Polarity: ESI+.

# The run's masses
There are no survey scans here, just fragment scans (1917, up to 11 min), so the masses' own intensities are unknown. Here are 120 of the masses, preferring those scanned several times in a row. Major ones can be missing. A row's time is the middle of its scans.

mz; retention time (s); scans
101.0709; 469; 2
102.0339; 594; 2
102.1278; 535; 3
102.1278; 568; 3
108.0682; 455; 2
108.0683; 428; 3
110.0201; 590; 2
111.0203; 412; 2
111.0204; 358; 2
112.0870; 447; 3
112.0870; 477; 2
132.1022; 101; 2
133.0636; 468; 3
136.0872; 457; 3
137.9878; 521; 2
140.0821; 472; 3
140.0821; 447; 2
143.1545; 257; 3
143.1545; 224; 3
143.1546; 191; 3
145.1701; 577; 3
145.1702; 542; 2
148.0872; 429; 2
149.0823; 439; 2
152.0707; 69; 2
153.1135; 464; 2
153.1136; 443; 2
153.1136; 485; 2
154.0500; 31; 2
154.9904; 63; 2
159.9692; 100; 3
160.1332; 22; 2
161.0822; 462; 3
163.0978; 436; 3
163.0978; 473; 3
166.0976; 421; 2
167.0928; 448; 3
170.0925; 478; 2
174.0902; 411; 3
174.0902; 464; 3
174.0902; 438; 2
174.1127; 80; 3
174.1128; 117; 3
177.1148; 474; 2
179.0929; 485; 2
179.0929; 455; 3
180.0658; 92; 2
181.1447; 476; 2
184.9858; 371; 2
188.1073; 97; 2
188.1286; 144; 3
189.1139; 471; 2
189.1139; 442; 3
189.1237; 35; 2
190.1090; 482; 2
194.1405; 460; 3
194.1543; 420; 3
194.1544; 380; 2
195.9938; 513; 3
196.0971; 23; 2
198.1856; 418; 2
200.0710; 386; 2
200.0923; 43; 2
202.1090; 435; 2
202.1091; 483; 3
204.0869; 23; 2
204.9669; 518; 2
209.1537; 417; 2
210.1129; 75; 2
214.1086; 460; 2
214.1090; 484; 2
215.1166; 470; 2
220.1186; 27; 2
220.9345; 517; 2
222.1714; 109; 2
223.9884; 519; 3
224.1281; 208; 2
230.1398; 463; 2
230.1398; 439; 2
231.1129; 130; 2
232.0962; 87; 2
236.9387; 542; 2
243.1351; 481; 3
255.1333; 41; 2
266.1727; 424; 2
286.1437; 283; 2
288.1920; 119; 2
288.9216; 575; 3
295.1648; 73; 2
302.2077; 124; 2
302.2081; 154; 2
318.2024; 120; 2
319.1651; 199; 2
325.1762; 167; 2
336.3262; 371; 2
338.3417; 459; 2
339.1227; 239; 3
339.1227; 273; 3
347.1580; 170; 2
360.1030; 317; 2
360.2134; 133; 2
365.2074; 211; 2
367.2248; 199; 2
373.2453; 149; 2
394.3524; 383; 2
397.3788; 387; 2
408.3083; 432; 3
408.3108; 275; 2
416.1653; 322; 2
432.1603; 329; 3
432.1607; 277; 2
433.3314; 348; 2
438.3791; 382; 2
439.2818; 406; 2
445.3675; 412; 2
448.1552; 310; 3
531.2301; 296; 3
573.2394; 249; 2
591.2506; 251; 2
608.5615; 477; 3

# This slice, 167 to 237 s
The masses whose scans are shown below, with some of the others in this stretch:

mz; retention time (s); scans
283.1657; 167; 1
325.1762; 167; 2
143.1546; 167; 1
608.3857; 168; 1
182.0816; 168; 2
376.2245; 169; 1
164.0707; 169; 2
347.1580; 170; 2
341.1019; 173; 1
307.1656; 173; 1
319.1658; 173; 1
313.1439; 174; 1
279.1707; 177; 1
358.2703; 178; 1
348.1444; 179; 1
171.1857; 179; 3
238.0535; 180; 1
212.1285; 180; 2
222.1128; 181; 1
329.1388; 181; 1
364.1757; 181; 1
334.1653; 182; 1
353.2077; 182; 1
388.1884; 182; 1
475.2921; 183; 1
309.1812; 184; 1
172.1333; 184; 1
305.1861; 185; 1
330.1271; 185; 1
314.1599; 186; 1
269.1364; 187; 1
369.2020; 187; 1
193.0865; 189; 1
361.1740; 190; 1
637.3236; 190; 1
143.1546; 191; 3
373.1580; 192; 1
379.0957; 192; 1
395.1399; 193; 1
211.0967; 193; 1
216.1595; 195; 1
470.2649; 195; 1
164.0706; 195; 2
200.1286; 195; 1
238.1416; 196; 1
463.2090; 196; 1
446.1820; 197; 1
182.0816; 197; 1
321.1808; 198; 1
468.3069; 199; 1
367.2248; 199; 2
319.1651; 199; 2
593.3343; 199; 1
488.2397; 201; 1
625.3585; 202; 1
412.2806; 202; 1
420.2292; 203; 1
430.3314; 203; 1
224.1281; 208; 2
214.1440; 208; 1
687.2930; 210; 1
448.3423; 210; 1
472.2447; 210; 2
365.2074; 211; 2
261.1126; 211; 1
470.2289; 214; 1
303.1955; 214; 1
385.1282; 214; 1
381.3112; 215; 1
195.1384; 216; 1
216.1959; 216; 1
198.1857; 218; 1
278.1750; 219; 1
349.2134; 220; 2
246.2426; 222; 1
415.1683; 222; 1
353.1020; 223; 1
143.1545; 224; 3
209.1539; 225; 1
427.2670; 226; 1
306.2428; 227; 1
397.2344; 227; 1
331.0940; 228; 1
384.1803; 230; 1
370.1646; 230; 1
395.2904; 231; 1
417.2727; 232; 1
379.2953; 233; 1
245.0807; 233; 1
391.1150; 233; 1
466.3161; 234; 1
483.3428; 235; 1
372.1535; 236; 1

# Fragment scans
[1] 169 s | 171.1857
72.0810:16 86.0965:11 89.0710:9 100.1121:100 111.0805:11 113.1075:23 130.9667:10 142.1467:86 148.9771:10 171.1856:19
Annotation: Likely formula C10H22N2 ([M+H]+, ion C10H23N2+).
Assigned peaks:
- 171.1856 = precursor
- 113.1075 = C6H13N2+
- 100.1121 = C6H14N+
- 86.0965 = C5H12N+
- 72.0810 = C4H10N+
Candidates for C10H22N2 [M+H]+, with the chance of each:
- N,N,N',N'-tetraethylethene-1,2-diamine, CCN(C=CN(CC)CC)CC (0.15)
- something else (0.85)

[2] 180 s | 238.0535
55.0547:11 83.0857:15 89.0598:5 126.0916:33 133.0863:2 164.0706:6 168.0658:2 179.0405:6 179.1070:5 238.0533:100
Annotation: Tentative formulas, best first: C11H12NO3S+, score 0.79. If right, neutral C11H11NO3S, [M+H]+. Under C11H12NO3S+: peaks explained: 168.0658 C8H10NO3+, 164.0706 C9H10NO2+, 55.0547 C4H7+. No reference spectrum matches.

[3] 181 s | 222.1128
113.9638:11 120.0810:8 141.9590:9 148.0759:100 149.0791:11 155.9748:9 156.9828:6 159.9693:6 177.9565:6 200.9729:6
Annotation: Likely formula C12H15NO3 ([M+H]+, ion C12H16NO3+).
Assigned peaks:
- 148.0759 = C9H10NO+
- 120.0810 = C8H10N+

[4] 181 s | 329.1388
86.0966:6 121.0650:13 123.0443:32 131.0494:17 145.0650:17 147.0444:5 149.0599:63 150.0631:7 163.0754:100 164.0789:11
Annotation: Composition C19H21O5+; not identified further.
Assigned peaks:
- 163.0754 = C10H11O2+
- 149.0599 = C9H9O2+
- 147.0444 = C9H7O2+
- 145.0650 = C10H9O+
- 131.0494 = C9H7O+
- 123.0443 = C7H7O2+
- 121.0650 = C8H9O+
Candidates, with the chance of each:
- 1,7-bis(3,4-dihydroxyphenyl)-6-hydroxyheptan-3-one, O=C(CCc1ccc(O)c(O)c1)CCC(O)Cc1ccc(O)c(O)c1 as [M+H-H2O]+ (0.29)
- Hirsutanonol, O=C(CCc1ccc(O)c(O)c1)CC(O)CCc1ccc(O)c(O)c1 as [M+H-H2O]+ (0.10)
- hirsutanone, O=C(C=CCCc1ccc(O)c(O)c1)CCc1ccc(O)c(O)c1 as [M+H]+ (0.05)
- something else (0.56)

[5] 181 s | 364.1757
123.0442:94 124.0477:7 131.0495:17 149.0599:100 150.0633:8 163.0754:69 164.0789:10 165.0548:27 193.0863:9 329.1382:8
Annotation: Likely formula C19H22O6 ([M+NH4]+, ion C19H26NO6+). Likely class: Diarylheptanoids.
Assigned peaks:
- 329.1382 = C19H21O5+
- 193.0863 = C11H13O3+
- 165.0548 = C9H9O3+
- 163.0754 = C10H11O2+
- 149.0599 = C9H9O2+
- 131.0495 = C9H7O+
- 123.0442 = C7H7O2+
Candidates for C19H22O6 [M+NH4]+, with the chance of each:
- Hirsutanonol, O=C(CCc1ccc(O)c(O)c1)CC(O)CCc1ccc(O)c(O)c1 (0.42)
- 1,7-bis(3,4-dihydroxyphenyl)-6-hydroxyheptan-3-one, O=C(CCc1ccc(O)c(O)c1)CCC(O)Cc1ccc(O)c(O)c1 (0.28)
- something else (0.30)

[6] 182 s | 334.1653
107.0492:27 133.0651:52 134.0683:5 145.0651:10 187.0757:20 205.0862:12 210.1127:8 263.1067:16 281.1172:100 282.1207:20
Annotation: Likely formula C18H20O5 ([M+NH4]+, ion C18H24NO5+).
Assigned peaks:
- 281.1172 = C18H17O3+
- 263.1067 = C18H15O2+
- 210.1127 = C11H16NO3+
- 205.0862 = C12H13O3+
- 187.0757 = C12H11O2+
- 145.0651 = C10H9O+
- 133.0651 = C9H9O+
- 107.0492 = C7H7O+

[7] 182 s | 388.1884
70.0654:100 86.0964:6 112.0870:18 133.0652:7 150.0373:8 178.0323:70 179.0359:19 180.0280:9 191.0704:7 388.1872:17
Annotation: By mass alone: 112.0870 C5H10N3+, 86.0964 C5H12N+, 70.0654 C4H8N+. No formula scored well. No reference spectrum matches.

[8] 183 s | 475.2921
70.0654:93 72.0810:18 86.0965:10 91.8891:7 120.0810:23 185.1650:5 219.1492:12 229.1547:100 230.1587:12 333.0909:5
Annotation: Likely formula C25H38N4O5 ([M+H]+, ion C25H39N4O5+).
Assigned peaks:
- 229.1547 = C11H21N2O3+
- 219.1492 = C13H19N2O+
- 185.1650 = C10H21N2O+
- 120.0810 = C8H10N+
- 86.0965 = C5H12N+
- 72.0810 = C4H10N+
- 70.0654 = C4H8N+
Candidates for C25H38N4O5 [M+H]+, with the chance of each:
- CCC(C)C(NC(=O)C1CCCN1C(=O)C(Cc1ccccc1)NC(=O)C(N)C(C)C)C(=O)O (in silico) (0.08)
- CC(C)CC(NC(=O)C1CCCN1C(=O)C(Cc1ccccc1)NC(=O)C(N)C(C)C)C(=O)O (in silico) (0.07)
- something else (0.85)

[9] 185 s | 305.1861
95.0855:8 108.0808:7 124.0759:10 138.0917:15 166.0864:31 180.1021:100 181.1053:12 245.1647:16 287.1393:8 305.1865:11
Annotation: Composition C17H25N2O3+; not identified further.
Assigned peaks:
- 305.1865 = precursor
- 245.1647 = C15H21N2O+
- 180.1021 = C10H14NO2+
- 166.0864 = C9H12NO2+
- 138.0917 = C8H12NO+
- 124.0759 = C7H10NO+
- 108.0808 = C7H10N+
- 95.0855 = C7H11+

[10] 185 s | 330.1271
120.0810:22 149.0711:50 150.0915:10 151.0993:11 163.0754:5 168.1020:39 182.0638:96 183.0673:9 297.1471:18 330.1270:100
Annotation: Neutral formula C17H19N3O2S ([M+H]+); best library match Ufiprazole, SMILES COc1ccc2nc(SCc3ncc(C)c(OC)c3C)[nH]c2c1.
Assigned peaks:
- 330.1270 = precursor
- 297.1471 = C17H19N3O2+•
- 182.0638 = C9H12NOS+ (*SCc1ncc(C)c(OC)c1C)
- 168.1020 = C9H14NO2+
- 151.0993 = C9H13NO+•
- 150.0915 = C9H12NO+ (*Cc1ncc(C)c(OC)c1C)
- 149.0711 = C8H9N2O+ (*c1nc2ccc(OC)cc2[nH]1)
- 120.0810 = C8H10N+

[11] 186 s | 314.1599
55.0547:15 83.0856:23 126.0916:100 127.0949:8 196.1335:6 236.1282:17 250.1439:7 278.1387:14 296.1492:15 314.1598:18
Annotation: Composition C15H24NO6+; not identified further.
Assigned peaks:
- 314.1598 = precursor
- 296.1492 = C15H22NO5+
- 278.1387 = C15H20NO4+
- 250.1439 = C14H20NO3+
- 236.1282 = C13H18NO3+
- 196.1335 = C11H18NO2+
- 126.0916 = C7H12NO+
- 83.0856 = C6H11+
- 55.0547 = C4H7+

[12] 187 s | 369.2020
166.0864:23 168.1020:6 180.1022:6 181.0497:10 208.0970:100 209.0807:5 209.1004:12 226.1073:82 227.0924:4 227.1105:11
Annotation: Formula only (level 4): C18H28N2O6, [M+H]+.
Assigned peaks:
- 227.0924 = C11H15O5+
- 226.1073 = C11H16NO4+
- 209.0807 = C11H13O4+
- 208.0970 = C11H14NO3+
- 181.0497 = C9H9O4+
- 180.1022 = C10H14NO2+
- 168.1020 = C9H14NO2+
- 166.0864 = C9H12NO2+

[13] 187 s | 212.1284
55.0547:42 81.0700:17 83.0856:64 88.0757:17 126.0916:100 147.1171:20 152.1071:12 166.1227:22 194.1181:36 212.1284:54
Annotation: Composition C11H18NO3+; not identified further.
Assigned peaks:
- 212.1284 = precursor
- 194.1181 = C11H16NO2+
- 166.1227 = C10H16NO+
- 152.1071 = C9H14NO+
- 126.0916 = C7H12NO+
- 88.0757 = C4H10NO+
- 83.0856 = C6H11+
- 81.0700 = C6H9+
- 55.0547 = C4H7+

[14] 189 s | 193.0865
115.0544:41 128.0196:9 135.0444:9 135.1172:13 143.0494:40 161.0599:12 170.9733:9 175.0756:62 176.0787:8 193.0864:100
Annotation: Likely Dehydrozingerone, COc1cc(C=CC(C)=O)ccc1O (C11H12O3, [M+H]+).
Assigned peaks:
- 193.0864 = precursor
- 175.0756 = C11H11O2+
- 161.0599 = C10H9O2+
- 143.0494 = C10H7O+
- 135.0444 = C8H7O2+
- 115.0544 = C9H7+
Candidates for C11H12O3 [M+H]+, with the chance of each:
- Dehydrozingerone, COc1cc(C=CC(C)=O)ccc1O (0.76)
- 4-(3-hydroxy-4-methoxyphenyl)but-3-en-2-one, COc1ccc(C=CC(C)=O)cc1O (0.03)
- something else (0.21)

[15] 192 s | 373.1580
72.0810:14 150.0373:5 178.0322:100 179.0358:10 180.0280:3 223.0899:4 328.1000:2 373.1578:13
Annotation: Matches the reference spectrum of Desacetyldiltiazem. Formula C20H24N2O3S, ion [M+H]+, structure C1(O)C(=O)N(CCN(C)C)c2ccccc2SC1c1ccc(OC)cc1.
Assigned peaks:
- 373.1578 = precursor
- 328.1000 = C18H18NO3S+
- 223.0899 = C11H15N2OS+
- 178.0322 = C9H8NOS+
- 150.0373 = C8H8NS+

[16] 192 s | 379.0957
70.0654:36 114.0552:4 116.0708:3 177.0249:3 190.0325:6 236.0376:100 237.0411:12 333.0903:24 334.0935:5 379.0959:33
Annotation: Likely formula C17H18N2O6S ([M+H]+, ion C17H19N2O6S+). Likely class: Carboxylic acids and derivatives.
Assigned peaks:
- 379.0959 = precursor
- 333.0903 = C16H17N2O4S+
- 236.0376 = C11H10NO3S+
- 190.0325 = C10H8NOS+
- 70.0654 = C4H8N+

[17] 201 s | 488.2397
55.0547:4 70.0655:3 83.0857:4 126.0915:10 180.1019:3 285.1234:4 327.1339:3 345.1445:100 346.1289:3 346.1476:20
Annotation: Composition C25H34N3O7+; not identified further.
Assigned peaks:
- 345.1445 = C18H21N2O5+
- 126.0915 = C7H12NO+

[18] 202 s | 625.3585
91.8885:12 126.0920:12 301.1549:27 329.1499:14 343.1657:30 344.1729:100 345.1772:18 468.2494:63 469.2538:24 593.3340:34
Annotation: Likely formula C34H48N4O7 ([M+H]+, ion C34H49N4O7+).
Assigned peaks:
- 593.3340 = C33H45N4O6+
- 468.2494 = C26H34N3O5+
- 344.1729 = C19H24N2O4+•
- 343.1657 = C19H23N2O4+
- 329.1499 = C18H21N2O4+
- 301.1549 = C17H21N2O3+
- 126.0920 = C7H12NO+

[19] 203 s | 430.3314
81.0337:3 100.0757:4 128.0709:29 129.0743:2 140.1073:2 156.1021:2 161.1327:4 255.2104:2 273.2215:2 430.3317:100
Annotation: Likely formula C27H43NO3 ([M+H]+, ion C27H44NO3+).
Assigned peaks:
- 430.3317 = precursor
- 273.2215 = C19H29O+
- 255.2104 = C19H27+
- 161.1327 = C12H17+
- 156.1021 = C8H14NO2+
- 140.1073 = C8H14NO+
- 128.0709 = C6H10NO2+
- 100.0757 = C5H10NO+
- 81.0337 = C5H5O+

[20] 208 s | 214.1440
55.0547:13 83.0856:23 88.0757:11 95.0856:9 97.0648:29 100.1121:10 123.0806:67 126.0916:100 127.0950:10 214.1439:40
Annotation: Composition C11H20NO3+; not identified further.
Assigned peaks:
- 214.1439 = precursor
- 126.0916 = C7H12NO+
- 123.0806 = C8H11O+
- 100.1121 = C6H14N+
- 97.0648 = C6H9O+
- 95.0856 = C7H11+
- 88.0757 = C4H10NO+
- 83.0856 = C6H11+
- 55.0547 = C4H7+

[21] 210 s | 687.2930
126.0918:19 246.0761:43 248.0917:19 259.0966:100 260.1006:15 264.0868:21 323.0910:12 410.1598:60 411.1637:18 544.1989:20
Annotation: By mass alone: 126.0918 C7H12NO+. No formula scored well. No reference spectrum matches.

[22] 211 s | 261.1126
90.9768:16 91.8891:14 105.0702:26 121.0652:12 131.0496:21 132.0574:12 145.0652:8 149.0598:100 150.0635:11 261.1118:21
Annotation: Composition C15H17O4+; not identified further.
Assigned peaks:
- 261.1118 = precursor
- 149.0598 = C9H9O2+
- 145.0652 = C10H9O+
- 132.0574 = C9H8O+•
- 131.0496 = C9H7O+
- 121.0652 = C8H9O+
- 105.0702 = C8H9+

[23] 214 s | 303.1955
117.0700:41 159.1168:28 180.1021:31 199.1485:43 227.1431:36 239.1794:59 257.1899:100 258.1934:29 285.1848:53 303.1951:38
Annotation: Composition C19H27O3+; not identified further.
Assigned peaks:
- 303.1951 = precursor
- 285.1848 = C19H25O2+
- 257.1899 = C18H25O+
- 239.1794 = C18H23+
- 227.1431 = C16H19O+
- 199.1485 = C15H19+
- 159.1168 = C12H15+
- 117.0700 = C9H9+

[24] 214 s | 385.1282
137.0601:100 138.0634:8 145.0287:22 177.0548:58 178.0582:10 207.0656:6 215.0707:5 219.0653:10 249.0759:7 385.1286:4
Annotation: Likely formula C21H20O7 ([M+H]+, ion C21H21O7+).
Assigned peaks:
- 385.1286 = precursor
- 249.0759 = C13H13O5+
- 219.0653 = C12H11O4+
- 215.0707 = C13H11O3+
- 207.0656 = C11H11O4+
- 177.0548 = C10H9O3+
- 145.0287 = C9H5O2+
- 137.0601 = C8H9O2+

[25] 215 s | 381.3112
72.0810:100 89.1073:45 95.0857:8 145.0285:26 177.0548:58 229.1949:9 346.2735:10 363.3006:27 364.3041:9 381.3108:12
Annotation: Likely formula C22H40N2O3 ([M+H]+, ion C22H41N2O3+).
Assigned peaks:
- 381.3108 = precursor
- 363.3006 = C22H39N2O2+
- 346.2735 = C22H36NO2+
- 177.0548 = C10H9O3+
- 145.0285 = C9H5O2+
- 95.0857 = C7H11+
- 89.1073 = C4H13N2+
- 72.0810 = C4H10N+
Candidates for C22H40N2O3 [M+H]+, with the chance of each:
- CCCCCC(O)C=CC1CCC(=O)C1CCCCC(=O)NCCCCN (in silico) (0.11)
- something else (0.89)

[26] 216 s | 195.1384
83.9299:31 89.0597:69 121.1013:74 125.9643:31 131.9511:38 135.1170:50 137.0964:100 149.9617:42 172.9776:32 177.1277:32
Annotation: Composition C12H19O2+; not identified further.
Assigned peaks:
- 177.1277 = C12H17O+
- 137.0964 = C9H13O+
- 135.1170 = C10H15+
- 121.1013 = C9H13+

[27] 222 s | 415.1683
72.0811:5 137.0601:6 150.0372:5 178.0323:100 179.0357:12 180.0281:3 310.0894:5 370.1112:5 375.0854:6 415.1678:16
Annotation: C22H26N2O4S, [M+H]+: Diltiazem or an isomer (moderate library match). COc1ccc(C2Sc3ccccc3N(CCN(C)C)C(=O)C2OC(C)=O)cc1.
Assigned peaks:
- 415.1678 = precursor
- 370.1112 = C20H20NO4S+
- 310.0894 = C18H16NO2S+
- 178.0323 = C9H8NOS+
- 150.0372 = C8H8NS+
- 137.0601 = C8H9O2+
- 72.0811 = C4H10N+

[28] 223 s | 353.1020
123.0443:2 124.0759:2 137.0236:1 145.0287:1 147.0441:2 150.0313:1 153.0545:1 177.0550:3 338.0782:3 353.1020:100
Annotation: Composition C20H17O6+; not identified further.
Assigned peaks:
- 353.1020 = precursor
- 338.0782 = C19H14O6+•
- 177.0550 = C10H9O3+
- 153.0545 = C8H9O3+
- 150.0313 = C8H6O3+•
- 147.0441 = C9H7O2+
- 145.0287 = C9H5O2+
- 137.0236 = C7H5O3+
- 123.0443 = C7H7O2+

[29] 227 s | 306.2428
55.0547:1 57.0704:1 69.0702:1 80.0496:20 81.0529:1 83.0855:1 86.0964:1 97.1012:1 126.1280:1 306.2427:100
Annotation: Composition C19H32NO2+; not identified further.
Assigned peaks:
- 306.2427 = precursor
- 126.1280 = C8H16N+
- 86.0964 = C5H12N+
- 83.0855 = C6H11+
- 80.0496 = C5H6N+
- 69.0702 = C5H9+
- 55.0547 = C4H7+

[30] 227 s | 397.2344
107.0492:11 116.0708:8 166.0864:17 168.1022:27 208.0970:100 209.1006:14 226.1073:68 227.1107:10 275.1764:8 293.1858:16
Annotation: By mass alone: 168.1022 C9H14NO2+, 166.0864 C9H12NO2+, 116.0708 C5H10NO2+, 107.0492 C7H7O+. No formula scored well. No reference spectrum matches.

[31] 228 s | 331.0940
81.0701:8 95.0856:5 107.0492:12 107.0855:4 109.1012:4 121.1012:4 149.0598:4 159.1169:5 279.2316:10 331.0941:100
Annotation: By mass alone: 159.1169 C12H15+, 121.1012 C9H13+, 109.1012 C8H13+, 107.0855 C8H11+, 107.0492 C7H7O+, 95.0856 C7H11+, 81.0701 C6H9+. No formula scored well. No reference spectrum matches.

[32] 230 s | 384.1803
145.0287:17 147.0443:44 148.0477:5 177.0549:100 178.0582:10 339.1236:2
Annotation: Likely formula C22H22O5 ([M+NH4]+, ion C22H26NO5+).
Assigned peaks:
- 177.0549 = C10H9O3+
- 147.0443 = C9H7O2+
- 145.0287 = C9H5O2+
Candidates for C22H22O5 [M+NH4]+, with the chance of each:
- CCC(C(=O)C=Cc1ccc(O)cc1)C(=O)C=Cc1ccc(O)c(OC)c1 (0.14)
- something else (0.86)

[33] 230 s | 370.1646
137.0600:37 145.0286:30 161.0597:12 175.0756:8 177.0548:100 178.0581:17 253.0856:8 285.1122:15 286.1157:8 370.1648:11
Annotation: Composition C21H24NO5+; not identified further.
Assigned peaks:
- 370.1648 = precursor
- 285.1122 = C17H17O4+
- 253.0856 = C16H13O3+
- 177.0548 = C10H9O3+
- 175.0756 = C11H11O2+
- 161.0597 = C10H9O2+
- 145.0286 = C9H5O2+
- 137.0600 = C8H9O2+

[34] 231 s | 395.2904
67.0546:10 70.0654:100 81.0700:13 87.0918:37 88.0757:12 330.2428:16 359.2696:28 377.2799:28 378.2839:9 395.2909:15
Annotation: Likely formula C22H38N2O4 ([M+H]+, ion C22H39N2O4+).
Assigned peaks:
- 395.2909 = precursor
- 377.2799 = C22H37N2O3+
- 359.2696 = C22H35N2O2+
- 330.2428 = C21H32NO2+
- 88.0757 = C4H10NO+
- 87.0918 = C4H11N2+
- 81.0700 = C6H9+
- 70.0654 = C4H8N+
- 67.0546 = C5H7+

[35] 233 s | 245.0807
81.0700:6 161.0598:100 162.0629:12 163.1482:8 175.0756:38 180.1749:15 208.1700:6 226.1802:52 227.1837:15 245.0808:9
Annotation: Composition C14H13O4+; not identified further. This scan alone may not settle the call.
Assigned peaks:
- 245.0808 = precursor
- 175.0756 = C11H11O2+
- 161.0598 = C10H9O2+
- 81.0700 = C6H9+
Candidates, with the chance of each:
- COc1cc(C=CC2CC(O)=CC(=O)O2)ccc1O as [M+H-H2O]+ (0.08)
- COc1ccc(C=Cc2cc(=O)cc(O)o2)cc1 as [M+H]+ (in silico) (0.03)
- something else (0.89)

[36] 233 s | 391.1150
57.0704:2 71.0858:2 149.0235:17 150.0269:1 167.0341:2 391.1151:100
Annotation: Likely formula C21H20O6 ([M+Na]+, ion C21H20NaO6+).
Assigned peaks:
- 391.1151 = precursor
- 167.0341 = C8H7O4+
- 149.0235 = C8H5O3+
- 71.0858 = C5H11+
- 57.0704 = C4H9+
Candidates for C21H20O6 [M+Na]+, with the chance of each:
- curcumin, COc1cc(C=CC(=O)CC(=O)C=Cc2ccc(O)c(OC)c2)ccc1O (0.18)
- something else (0.82)

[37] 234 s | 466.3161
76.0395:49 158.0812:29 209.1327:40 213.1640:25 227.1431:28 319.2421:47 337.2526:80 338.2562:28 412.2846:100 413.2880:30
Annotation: C26H43NO6, seen as [M+H]+. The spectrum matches glycocholic acid, CC(CCC(O)=NCC(=O)O)C1CCC2C3C(O)CC4CC(O)CCC4(C)C3CC(O)C12C (MSI level 2). A positional isomer or stereoisomer could give the same spectrum.
Assigned peaks:
- 412.2846 = C26H38NO3+
- 337.2526 = C24H33O+
- 319.2421 = C24H31+
- 227.1431 = C16H19O+
- 213.1640 = C16H21+
- 209.1327 = C16H17+
- 158.0812 = C7H12NO3+ (*C(C)CCC(O)=NCC(=O)O)
- 76.0395 = C2H6NO2+

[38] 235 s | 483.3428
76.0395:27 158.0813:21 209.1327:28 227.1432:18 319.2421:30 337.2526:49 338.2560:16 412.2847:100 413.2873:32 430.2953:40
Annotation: Appears at about the same time as scan 37, and together they fit one molecule, C26H43NO6, as [M+H]+ there and [M+NH4]+ here. [M+NH4]+ of C26H43NO6. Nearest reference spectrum glycocholic acid, CC(CCC(O)=NCC(=O)O)C1CCC2C3C(O)CC4CC(O)CCC4(C)C3CC(O)C12C; the fit is partial, so an isomer is as likely.
Assigned peaks:
- 430.2953 = C26H40NO4+
- 412.2847 = C26H38NO3+
- 337.2526 = C24H33O+
- 319.2421 = C24H31+
- 227.1432 = C16H19O+
- 209.1327 = C16H17+
- 158.0813 = C7H12NO3+
- 76.0395 = C2H6NO2+

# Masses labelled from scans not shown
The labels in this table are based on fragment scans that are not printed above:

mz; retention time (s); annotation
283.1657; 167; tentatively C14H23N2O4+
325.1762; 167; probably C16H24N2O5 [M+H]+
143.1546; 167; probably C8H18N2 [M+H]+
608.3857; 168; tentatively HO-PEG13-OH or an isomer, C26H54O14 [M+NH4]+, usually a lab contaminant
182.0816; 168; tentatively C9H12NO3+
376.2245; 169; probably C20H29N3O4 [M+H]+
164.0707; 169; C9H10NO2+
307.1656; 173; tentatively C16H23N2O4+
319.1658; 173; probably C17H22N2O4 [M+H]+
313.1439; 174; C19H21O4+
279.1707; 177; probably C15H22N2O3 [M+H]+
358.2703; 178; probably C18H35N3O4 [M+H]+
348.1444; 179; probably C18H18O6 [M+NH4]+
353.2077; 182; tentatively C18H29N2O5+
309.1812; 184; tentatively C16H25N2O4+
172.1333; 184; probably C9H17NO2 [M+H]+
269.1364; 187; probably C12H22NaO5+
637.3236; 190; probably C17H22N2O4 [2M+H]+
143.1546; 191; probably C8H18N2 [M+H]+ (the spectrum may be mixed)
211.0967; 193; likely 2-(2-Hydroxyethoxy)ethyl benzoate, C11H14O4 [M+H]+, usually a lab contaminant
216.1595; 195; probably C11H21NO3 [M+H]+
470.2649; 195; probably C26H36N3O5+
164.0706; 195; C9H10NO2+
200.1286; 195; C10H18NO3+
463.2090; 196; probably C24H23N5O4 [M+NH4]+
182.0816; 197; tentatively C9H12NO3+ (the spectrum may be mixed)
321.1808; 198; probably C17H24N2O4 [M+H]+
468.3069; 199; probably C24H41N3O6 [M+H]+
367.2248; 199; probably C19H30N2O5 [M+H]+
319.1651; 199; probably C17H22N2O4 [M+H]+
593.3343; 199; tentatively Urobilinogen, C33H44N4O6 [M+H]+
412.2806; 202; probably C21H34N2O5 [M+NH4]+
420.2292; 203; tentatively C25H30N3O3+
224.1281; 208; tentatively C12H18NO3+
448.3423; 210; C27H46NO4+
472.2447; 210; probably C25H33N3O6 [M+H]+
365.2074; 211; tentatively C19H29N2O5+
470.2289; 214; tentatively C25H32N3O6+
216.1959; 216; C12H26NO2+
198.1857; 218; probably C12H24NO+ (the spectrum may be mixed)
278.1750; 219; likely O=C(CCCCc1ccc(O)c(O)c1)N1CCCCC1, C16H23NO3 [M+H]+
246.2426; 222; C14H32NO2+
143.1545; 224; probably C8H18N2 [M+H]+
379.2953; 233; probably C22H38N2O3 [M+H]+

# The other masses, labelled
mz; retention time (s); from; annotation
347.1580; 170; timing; probably [M+Na]+ of the molecule that gives 325.1762 (C16H24N2O5)
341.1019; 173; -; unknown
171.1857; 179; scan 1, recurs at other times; probably C10H22N2 [M+H]+ (perhaps background, or a peak's tail)
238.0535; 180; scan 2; unknown
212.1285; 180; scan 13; C11H18NO3+
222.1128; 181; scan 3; probably C12H15NO3 [M+H]+
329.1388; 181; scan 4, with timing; probably [M+H-H2O]+ of the molecule that gives 364.1757 (C19H22O6)
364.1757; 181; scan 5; probably C19H22O6 [M+NH4]+
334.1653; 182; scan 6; probably C18H20O5 [M+NH4]+
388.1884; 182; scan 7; unknown
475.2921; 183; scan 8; probably C25H38N4O5 [M+H]+
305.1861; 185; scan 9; C17H25N2O3+
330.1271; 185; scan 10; putatively Ufiprazole, C17H19N3O2S [M+H]+
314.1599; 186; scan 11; C15H24NO6+
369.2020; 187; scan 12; probably C18H28N2O6 [M+H]+
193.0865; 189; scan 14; likely Dehydrozingerone, C11H12O3 [M+H]+
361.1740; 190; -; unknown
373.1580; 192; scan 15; putatively Desacetyldiltiazem, C20H24N2O3S [M+H]+
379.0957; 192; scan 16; probably C17H18N2O6S [M+H]+
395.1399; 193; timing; probably [M+Na]+ of the molecule that gives 373.1580 (putatively Desacetyldiltiazem)
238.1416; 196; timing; probably [M+Na]+ of the molecule that gives 216.1595 (C11H21NO3)
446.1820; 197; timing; probably [M+H]+ of the molecule that gives 463.2090 (C24H23N5O4)
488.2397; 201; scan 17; C25H34N3O7+
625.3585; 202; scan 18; probably C34H48N4O7 [M+H]+
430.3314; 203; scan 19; probably C27H43NO3 [M+H]+
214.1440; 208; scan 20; C11H20NO3+
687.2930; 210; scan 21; unknown
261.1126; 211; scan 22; C15H17O4+
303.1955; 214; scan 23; C19H27O3+
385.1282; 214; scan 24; probably C21H20O7 [M+H]+
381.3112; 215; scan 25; probably C22H40N2O3 [M+H]+
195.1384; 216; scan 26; C12H19O2+
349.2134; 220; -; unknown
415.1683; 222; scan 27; tentatively Diltiazem or an isomer, C22H26N2O4S [M+H]+
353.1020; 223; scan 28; C20H17O6+
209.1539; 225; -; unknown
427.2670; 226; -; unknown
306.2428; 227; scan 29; C19H32NO2+
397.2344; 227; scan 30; unknown
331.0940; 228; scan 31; unknown
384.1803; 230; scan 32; probably C22H22O5 [M+NH4]+
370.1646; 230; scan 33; C21H24NO5+
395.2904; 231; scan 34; probably C22H38N2O4 [M+H]+
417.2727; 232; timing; probably [M+Na]+ of the molecule that gives 395.2904 (C22H38N2O4)
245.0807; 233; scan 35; probably C14H13O4+
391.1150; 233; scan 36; probably C21H20O6 [M+Na]+
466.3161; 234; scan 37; putatively glycocholic acid, C26H43NO6 [M+H]+
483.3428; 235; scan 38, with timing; probably [M+NH4]+ of the molecule that gives 466.3161 (putatively glycocholic acid)
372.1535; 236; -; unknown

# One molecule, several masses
- At 167 s, 2 masses probably come from one molecule, C16H24N2O5: 325.1762 [M+H]+ and 347.1580 [M+Na]+.
- At 181 s, 2 masses probably come from one molecule, C19H22O6: 364.1757 [M+NH4]+ and 329.1388 [M+H-H2O]+.
- At 192 s, 2 masses probably come from one molecule, putatively Desacetyldiltiazem (C20H24N2O3S): 373.1580 [M+H]+ and 395.1399 [M+Na]+.
- At 195 s, 2 masses probably come from one molecule, C11H21NO3: 216.1595 [M+H]+ and 238.1416 [M+Na]+.
- At 196 s, 2 masses probably come from one molecule, C24H23N5O4: 463.2090 [M+NH4]+ and 446.1820 [M+H]+.
- At 231 s, 2 masses probably come from one molecule, C22H38N2O4: 395.2904 [M+H]+ and 417.2727 [M+Na]+.
- At 234 s, 2 masses probably come from one molecule, putatively glycocholic acid (C26H43NO6): 466.3161 [M+H]+ and 483.3428 [M+NH4]+.